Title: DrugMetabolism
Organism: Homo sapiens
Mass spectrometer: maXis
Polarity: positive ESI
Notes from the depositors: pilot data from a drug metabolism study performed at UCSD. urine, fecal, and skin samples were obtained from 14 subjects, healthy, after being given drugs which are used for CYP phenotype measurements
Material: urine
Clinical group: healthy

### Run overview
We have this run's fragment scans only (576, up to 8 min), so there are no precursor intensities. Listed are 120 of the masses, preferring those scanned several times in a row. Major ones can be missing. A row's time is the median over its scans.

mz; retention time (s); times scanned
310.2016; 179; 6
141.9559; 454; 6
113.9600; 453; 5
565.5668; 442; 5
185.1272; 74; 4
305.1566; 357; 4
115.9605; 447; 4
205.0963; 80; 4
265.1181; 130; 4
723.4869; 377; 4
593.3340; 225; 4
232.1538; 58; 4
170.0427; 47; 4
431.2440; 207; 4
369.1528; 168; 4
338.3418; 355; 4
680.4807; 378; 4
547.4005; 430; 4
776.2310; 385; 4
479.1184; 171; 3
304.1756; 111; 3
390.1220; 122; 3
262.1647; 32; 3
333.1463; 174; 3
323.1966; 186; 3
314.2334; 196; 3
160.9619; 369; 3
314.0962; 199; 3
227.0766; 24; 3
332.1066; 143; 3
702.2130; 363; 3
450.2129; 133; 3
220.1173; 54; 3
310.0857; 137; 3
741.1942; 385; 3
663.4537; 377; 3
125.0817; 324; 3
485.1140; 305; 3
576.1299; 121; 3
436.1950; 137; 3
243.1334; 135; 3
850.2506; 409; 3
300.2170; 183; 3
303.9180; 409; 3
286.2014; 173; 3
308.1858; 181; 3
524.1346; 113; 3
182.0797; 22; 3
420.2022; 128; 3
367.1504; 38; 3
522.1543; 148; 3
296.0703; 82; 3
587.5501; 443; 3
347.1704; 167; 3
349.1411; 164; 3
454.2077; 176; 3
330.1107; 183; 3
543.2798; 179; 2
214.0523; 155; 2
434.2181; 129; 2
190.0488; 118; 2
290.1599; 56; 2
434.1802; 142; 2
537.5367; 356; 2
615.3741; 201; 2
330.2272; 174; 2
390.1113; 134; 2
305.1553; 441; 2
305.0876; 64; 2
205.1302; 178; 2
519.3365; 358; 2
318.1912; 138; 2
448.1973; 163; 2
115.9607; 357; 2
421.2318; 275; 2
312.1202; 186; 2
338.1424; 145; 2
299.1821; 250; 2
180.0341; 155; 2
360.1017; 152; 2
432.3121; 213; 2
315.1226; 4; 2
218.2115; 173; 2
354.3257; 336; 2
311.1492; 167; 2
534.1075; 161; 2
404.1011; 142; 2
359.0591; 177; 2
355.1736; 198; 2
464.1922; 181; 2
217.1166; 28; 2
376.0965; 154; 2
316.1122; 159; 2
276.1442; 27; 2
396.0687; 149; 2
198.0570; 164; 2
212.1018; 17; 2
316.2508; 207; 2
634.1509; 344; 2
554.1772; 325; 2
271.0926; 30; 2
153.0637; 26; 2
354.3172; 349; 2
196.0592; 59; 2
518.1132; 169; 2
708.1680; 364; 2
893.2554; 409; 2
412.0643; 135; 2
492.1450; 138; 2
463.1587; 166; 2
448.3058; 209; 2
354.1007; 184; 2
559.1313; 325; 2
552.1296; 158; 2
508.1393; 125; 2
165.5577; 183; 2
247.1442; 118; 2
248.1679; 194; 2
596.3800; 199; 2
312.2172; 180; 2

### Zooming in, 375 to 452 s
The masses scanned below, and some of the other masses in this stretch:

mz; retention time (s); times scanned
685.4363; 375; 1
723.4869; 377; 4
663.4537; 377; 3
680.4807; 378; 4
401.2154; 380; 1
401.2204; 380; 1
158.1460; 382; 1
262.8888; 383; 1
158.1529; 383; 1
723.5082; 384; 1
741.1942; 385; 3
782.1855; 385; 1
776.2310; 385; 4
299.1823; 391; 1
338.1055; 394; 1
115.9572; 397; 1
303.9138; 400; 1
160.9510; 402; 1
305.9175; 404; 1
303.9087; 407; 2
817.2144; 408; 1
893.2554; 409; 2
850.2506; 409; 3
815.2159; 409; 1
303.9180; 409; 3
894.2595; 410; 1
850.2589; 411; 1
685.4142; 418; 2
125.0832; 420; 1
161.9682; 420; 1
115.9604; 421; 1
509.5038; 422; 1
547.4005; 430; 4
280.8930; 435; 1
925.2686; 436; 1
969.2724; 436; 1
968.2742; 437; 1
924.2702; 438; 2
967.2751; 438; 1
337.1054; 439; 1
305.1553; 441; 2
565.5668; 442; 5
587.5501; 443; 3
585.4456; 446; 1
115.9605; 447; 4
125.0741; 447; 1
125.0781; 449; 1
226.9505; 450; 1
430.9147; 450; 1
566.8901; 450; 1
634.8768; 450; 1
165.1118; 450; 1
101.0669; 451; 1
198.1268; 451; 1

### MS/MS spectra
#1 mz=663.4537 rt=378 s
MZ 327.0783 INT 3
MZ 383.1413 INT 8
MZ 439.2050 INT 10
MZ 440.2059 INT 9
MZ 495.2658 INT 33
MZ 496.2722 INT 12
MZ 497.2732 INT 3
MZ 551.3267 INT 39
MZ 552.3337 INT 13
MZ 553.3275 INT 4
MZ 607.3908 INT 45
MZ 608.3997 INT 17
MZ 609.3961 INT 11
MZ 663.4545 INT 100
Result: [M+H]+, C42H63O4P, CC(C)(C)c1ccc(OP(=O)(Oc2ccc(C(C)(C)C)cc2C(C)(C)C)Oc2ccc(C(C)(C)C)cc2C(C)(C)C)c(C(C)(C)C)c1, Tris(2,4-di-tert-butylphenyl)phosphate [level 2]. Belongs to Organic phosphoric acids and derivatives.
Assigned peaks: 383.1413 = C22H24O4P+; 439.2050 = C26H32O4P+; 495.2658 = C30H40O4P+; 551.3267 = C34H48O4P+; 607.3908 = C38H56O4P+; 663.4545 = precursor

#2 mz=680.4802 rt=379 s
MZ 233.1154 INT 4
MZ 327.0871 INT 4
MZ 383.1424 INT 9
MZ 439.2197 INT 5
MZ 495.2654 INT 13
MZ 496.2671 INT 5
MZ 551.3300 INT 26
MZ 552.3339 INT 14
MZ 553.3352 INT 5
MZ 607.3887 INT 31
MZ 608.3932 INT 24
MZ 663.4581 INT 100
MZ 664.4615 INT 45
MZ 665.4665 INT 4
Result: Comes out with scan 1, and together they fit one molecule, C42H63O4P, as [M+H]+ there and [M+NH4]+ here. So this ion is probably C42H67NO4P+.
Assigned peaks: 383.1424 = C22H24O4P+; 495.2654 = C30H40O4P+; 551.3300 = C34H48O4P+; 607.3887 = C38H56O4P+

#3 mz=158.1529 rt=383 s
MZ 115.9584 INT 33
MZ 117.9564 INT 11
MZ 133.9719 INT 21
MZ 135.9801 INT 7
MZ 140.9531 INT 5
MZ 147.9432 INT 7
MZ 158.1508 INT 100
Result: Likely inorganic or metal-containing ion. (p = 0.80)

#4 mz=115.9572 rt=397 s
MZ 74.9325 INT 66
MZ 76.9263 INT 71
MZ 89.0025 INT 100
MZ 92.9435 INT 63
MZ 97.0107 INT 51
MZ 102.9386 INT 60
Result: Likely inorganic or metal-containing ion. A better scan would help confirm this. (p = 0.74)

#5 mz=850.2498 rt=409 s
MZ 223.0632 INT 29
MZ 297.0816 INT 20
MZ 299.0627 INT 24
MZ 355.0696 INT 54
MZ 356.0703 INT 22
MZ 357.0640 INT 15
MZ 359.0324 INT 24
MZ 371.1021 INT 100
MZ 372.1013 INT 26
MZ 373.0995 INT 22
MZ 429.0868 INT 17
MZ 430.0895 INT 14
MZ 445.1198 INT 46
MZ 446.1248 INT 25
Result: Likely siloxane background ion. (p = 0.95)

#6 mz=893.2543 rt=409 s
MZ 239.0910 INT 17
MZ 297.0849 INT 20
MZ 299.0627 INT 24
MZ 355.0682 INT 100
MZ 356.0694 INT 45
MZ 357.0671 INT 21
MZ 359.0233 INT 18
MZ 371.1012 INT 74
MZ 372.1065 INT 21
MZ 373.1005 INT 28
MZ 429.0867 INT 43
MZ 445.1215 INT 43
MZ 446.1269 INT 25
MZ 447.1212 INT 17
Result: Likely siloxane background ion. A better scan would help confirm this. (p = 0.93)

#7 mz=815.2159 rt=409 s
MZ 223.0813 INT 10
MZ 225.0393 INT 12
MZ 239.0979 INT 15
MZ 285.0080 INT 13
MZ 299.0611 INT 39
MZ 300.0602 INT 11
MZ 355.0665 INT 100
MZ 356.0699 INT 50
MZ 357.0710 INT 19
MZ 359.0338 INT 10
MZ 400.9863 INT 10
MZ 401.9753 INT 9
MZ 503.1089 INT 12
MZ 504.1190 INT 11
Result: Likely siloxane background ion. (p = 0.95)

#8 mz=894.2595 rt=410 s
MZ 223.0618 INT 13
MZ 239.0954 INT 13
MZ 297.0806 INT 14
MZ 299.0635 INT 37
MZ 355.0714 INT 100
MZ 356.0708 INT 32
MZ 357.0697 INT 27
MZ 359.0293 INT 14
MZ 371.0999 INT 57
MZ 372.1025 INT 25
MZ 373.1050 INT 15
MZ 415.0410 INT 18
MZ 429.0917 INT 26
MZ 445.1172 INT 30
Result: Likely siloxane background ion. (p = 0.95)

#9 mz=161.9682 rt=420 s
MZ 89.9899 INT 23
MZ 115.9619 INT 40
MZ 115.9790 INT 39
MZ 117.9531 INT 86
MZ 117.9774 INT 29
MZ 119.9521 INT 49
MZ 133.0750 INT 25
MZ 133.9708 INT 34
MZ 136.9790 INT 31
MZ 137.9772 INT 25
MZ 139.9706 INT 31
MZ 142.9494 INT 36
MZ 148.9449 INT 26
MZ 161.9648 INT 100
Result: Precursor loses CO2 to 117.9774, CH2O2 to 115.9619.

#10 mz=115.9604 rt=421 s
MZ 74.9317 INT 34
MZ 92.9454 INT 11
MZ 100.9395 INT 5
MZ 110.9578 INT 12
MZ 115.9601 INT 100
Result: Likely inorganic or metal-containing ion. (p = 0.80)

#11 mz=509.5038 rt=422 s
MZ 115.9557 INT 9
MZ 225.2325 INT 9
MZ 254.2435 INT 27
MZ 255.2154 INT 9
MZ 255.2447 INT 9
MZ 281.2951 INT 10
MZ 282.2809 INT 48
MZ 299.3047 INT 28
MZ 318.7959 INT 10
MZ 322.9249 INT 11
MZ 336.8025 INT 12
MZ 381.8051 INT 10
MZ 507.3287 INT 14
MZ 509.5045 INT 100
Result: Ion formula C32H65N2O2+; adduct and structure open. A better scan would help confirm this.

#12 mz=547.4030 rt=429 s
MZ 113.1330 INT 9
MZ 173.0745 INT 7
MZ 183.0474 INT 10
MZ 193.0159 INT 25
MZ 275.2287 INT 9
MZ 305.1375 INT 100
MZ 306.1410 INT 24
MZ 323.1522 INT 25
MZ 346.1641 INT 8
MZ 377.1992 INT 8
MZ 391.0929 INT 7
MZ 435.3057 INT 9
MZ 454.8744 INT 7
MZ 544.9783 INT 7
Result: Best ion formula, uncertain: C33H55O6+. (p = 0.57). Likely class: Benzene and substituted derivatives.
Assigned peaks: 113.1330 = C8H17+; 305.1375 = C17H21O5+; 435.3057 = C26H43O5+

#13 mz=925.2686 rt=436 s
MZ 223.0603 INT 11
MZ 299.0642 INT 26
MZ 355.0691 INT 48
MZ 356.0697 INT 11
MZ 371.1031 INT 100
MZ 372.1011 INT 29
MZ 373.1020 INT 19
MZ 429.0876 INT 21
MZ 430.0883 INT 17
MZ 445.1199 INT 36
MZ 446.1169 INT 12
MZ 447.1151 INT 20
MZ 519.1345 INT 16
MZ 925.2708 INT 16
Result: Likely siloxane background ion. (p = 0.95)

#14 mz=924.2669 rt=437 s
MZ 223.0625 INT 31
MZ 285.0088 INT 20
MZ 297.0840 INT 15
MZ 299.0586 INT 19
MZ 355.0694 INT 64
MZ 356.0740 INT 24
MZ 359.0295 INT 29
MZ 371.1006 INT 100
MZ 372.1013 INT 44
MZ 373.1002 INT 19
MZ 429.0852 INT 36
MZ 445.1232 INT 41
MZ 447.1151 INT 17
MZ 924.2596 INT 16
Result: Likely siloxane background ion. (p = 0.95)

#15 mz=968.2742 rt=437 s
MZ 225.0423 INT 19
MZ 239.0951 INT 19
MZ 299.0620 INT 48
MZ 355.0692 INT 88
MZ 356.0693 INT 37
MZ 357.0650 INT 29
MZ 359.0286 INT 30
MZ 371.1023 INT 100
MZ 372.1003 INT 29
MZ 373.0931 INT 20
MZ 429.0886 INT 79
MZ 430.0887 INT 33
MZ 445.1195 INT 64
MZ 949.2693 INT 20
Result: Likely siloxane background ion. (p = 0.95)

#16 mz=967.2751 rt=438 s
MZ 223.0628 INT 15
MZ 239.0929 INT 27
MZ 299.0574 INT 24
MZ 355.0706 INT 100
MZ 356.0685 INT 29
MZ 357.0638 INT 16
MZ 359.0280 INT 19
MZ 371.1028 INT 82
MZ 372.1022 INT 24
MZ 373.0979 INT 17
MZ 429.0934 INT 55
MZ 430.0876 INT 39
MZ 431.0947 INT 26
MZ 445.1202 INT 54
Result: Likely siloxane background ion. (p = 0.95)

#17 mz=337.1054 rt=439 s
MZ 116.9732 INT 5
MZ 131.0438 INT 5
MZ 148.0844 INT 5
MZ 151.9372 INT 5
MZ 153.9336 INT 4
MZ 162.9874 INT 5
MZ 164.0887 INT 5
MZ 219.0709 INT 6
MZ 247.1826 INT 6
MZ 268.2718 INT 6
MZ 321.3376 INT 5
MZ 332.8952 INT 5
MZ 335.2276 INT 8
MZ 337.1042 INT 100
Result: Ion formula C18H18NaO5+; adduct and structure open. This ion alone may not settle the call.

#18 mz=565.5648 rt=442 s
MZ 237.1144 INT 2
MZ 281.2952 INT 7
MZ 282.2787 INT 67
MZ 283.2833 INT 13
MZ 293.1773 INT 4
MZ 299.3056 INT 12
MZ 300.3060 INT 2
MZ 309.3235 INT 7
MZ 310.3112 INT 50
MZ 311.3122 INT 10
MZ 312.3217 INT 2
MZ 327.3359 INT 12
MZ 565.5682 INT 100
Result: [M+H]+ of C36H72N2O2; probably N-[2-(hexadecanoylamino)ethyl]octadecanamide, CCCCCCCCCCCCCCCCCC(=O)NCCNC(=O)CCCCCCCCCCCCCCC or a near isomer. (p = 0.72).
Assigned peaks: 281.2952 = C18H37N2+; 282.2787 = C18H36NO+; 299.3056 = C18H39N2O+; 309.3235 = C20H41N2+; 310.3112 = C20H40NO+; 327.3359 = C20H43N2O+; 565.5682 = precursor

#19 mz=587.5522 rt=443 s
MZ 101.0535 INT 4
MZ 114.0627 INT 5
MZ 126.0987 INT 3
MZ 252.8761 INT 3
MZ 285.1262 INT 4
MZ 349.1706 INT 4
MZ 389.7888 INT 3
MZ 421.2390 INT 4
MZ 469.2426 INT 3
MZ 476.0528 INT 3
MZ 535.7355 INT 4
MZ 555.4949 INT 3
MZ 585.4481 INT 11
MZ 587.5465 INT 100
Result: Appears at about the same time as scan 18, and the two masses fit one molecule, C36H72N2O2, as [M+H]+ there and [M+Na]+ here. The ion is then C36H72N2NaO2+.

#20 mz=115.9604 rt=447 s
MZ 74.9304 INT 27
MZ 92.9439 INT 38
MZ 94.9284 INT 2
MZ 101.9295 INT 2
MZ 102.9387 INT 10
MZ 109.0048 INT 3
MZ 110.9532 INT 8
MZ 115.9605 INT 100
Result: Likely inorganic or metal-containing ion. (p = 0.80)

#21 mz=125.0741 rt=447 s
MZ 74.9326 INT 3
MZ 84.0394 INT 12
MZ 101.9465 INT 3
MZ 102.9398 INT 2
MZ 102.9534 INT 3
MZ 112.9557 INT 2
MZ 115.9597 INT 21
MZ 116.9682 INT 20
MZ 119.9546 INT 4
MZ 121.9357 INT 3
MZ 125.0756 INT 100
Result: Likely inorganic or metal-containing ion. (p = 0.80)

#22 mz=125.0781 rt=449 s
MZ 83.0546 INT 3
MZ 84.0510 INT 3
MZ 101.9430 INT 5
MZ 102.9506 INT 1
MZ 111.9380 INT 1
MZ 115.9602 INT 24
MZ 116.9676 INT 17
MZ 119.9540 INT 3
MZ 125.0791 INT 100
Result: Likely inorganic or metal-containing ion. (p = 0.80)

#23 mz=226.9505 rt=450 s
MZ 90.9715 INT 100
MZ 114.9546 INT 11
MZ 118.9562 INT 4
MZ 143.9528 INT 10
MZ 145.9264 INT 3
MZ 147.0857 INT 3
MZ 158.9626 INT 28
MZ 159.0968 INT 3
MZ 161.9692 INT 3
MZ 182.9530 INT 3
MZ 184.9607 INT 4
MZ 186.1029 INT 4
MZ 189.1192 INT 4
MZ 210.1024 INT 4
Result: Likely salt cluster ion. (p = 0.97)

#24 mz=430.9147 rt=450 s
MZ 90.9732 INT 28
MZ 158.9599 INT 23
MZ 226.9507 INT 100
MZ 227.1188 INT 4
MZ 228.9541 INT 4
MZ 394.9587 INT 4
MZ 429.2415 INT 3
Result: Likely salt cluster ion. (p = 0.80)

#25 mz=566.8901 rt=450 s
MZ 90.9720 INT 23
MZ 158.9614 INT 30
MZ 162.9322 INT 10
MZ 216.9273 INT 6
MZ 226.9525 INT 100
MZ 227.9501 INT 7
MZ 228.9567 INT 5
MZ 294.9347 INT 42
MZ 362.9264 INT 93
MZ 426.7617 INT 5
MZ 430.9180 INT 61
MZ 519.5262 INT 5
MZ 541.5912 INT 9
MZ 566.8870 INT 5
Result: Likely salt cluster ion. (p = 0.80)

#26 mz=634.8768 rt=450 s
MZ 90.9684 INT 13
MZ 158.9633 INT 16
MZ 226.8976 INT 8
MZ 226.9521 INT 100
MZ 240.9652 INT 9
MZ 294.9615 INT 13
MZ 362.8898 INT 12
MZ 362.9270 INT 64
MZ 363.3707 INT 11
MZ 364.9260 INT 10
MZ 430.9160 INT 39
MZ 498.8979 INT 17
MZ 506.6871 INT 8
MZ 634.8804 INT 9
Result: Likely salt cluster ion. (p = 0.80)

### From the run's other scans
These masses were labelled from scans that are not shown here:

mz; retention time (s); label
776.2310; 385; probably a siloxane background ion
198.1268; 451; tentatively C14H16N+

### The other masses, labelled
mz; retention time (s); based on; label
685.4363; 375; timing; probably [M+Na]+ of the molecule that gives 663.4537 (putatively Tris(2,4-di-tert-butylphenyl)phosphate), usually a lab contaminant
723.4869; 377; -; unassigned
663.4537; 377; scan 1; putatively Tris(2,4-di-tert-butylphenyl)phosphate, C42H63O4P [M+H]+, usually a lab contaminant
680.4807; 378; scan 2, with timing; probably [M+NH4]+ of the molecule that gives 663.4537 (putatively Tris(2,4-di-tert-butylphenyl)phosphate), usually a lab contaminant
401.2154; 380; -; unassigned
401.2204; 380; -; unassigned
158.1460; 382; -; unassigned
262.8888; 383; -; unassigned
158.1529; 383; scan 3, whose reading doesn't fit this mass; unassigned
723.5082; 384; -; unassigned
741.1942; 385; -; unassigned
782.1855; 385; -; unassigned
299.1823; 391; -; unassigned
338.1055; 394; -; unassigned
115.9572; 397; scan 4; probably an inorganic or metal-containing ion
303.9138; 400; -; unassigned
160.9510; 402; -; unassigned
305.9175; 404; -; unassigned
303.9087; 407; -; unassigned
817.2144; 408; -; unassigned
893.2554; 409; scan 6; probably a siloxane background ion
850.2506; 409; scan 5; probably a siloxane background ion
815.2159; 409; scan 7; probably a siloxane background ion
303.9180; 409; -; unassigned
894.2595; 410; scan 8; probably a siloxane background ion
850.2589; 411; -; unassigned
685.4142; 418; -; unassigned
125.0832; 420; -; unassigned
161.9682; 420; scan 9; unassigned
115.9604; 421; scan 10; probably an inorganic or metal-containing ion
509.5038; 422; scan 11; probably C32H65N2O2+
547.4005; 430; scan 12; tentatively C33H55O6+
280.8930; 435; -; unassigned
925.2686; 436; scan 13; probably a siloxane background ion
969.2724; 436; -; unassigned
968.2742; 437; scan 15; probably a siloxane background ion
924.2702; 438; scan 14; probably a siloxane background ion
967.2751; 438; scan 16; probably a siloxane background ion
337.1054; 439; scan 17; probably C18H18NaO5+
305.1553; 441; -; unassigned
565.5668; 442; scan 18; likely N-[2-(hexadecanoylamino)ethyl]octadecanamide or an isomer, C36H72N2O2 [M+H]+, usually a lab contaminant
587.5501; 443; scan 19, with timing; probably [M+Na]+ of the molecule that gives 565.5668 (likely N-[2-(hexadecanoylamino)ethyl]octadecanamide or an isomer), usually a lab contaminant
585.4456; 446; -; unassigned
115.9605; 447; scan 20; probably an inorganic or metal-containing ion
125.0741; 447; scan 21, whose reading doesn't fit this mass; unassigned
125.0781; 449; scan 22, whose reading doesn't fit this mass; unassigned
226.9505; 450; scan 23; probably a salt cluster ion
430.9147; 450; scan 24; probably a salt cluster ion
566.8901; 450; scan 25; probably a salt cluster ion
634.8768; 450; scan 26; probably a salt cluster ion
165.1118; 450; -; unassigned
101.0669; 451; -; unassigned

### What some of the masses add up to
- At 377 s, 3 masses probably come from one molecule, putatively Tris(2,4-di-tert-butylphenyl)phosphate (C42H63O4P), usually a lab contaminant: 663.4537 [M+H]+, 685.4363 [M+Na]+ and 680.4807 [M+NH4]+.
- At 442 s, 2 masses probably come from one molecule, likely N-[2-(hexadecanoylamino)ethyl]octadecanamide or an isomer (C36H72N2O2), usually a lab contaminant: 565.5668 [M+H]+ and 587.5501 [M+Na]+.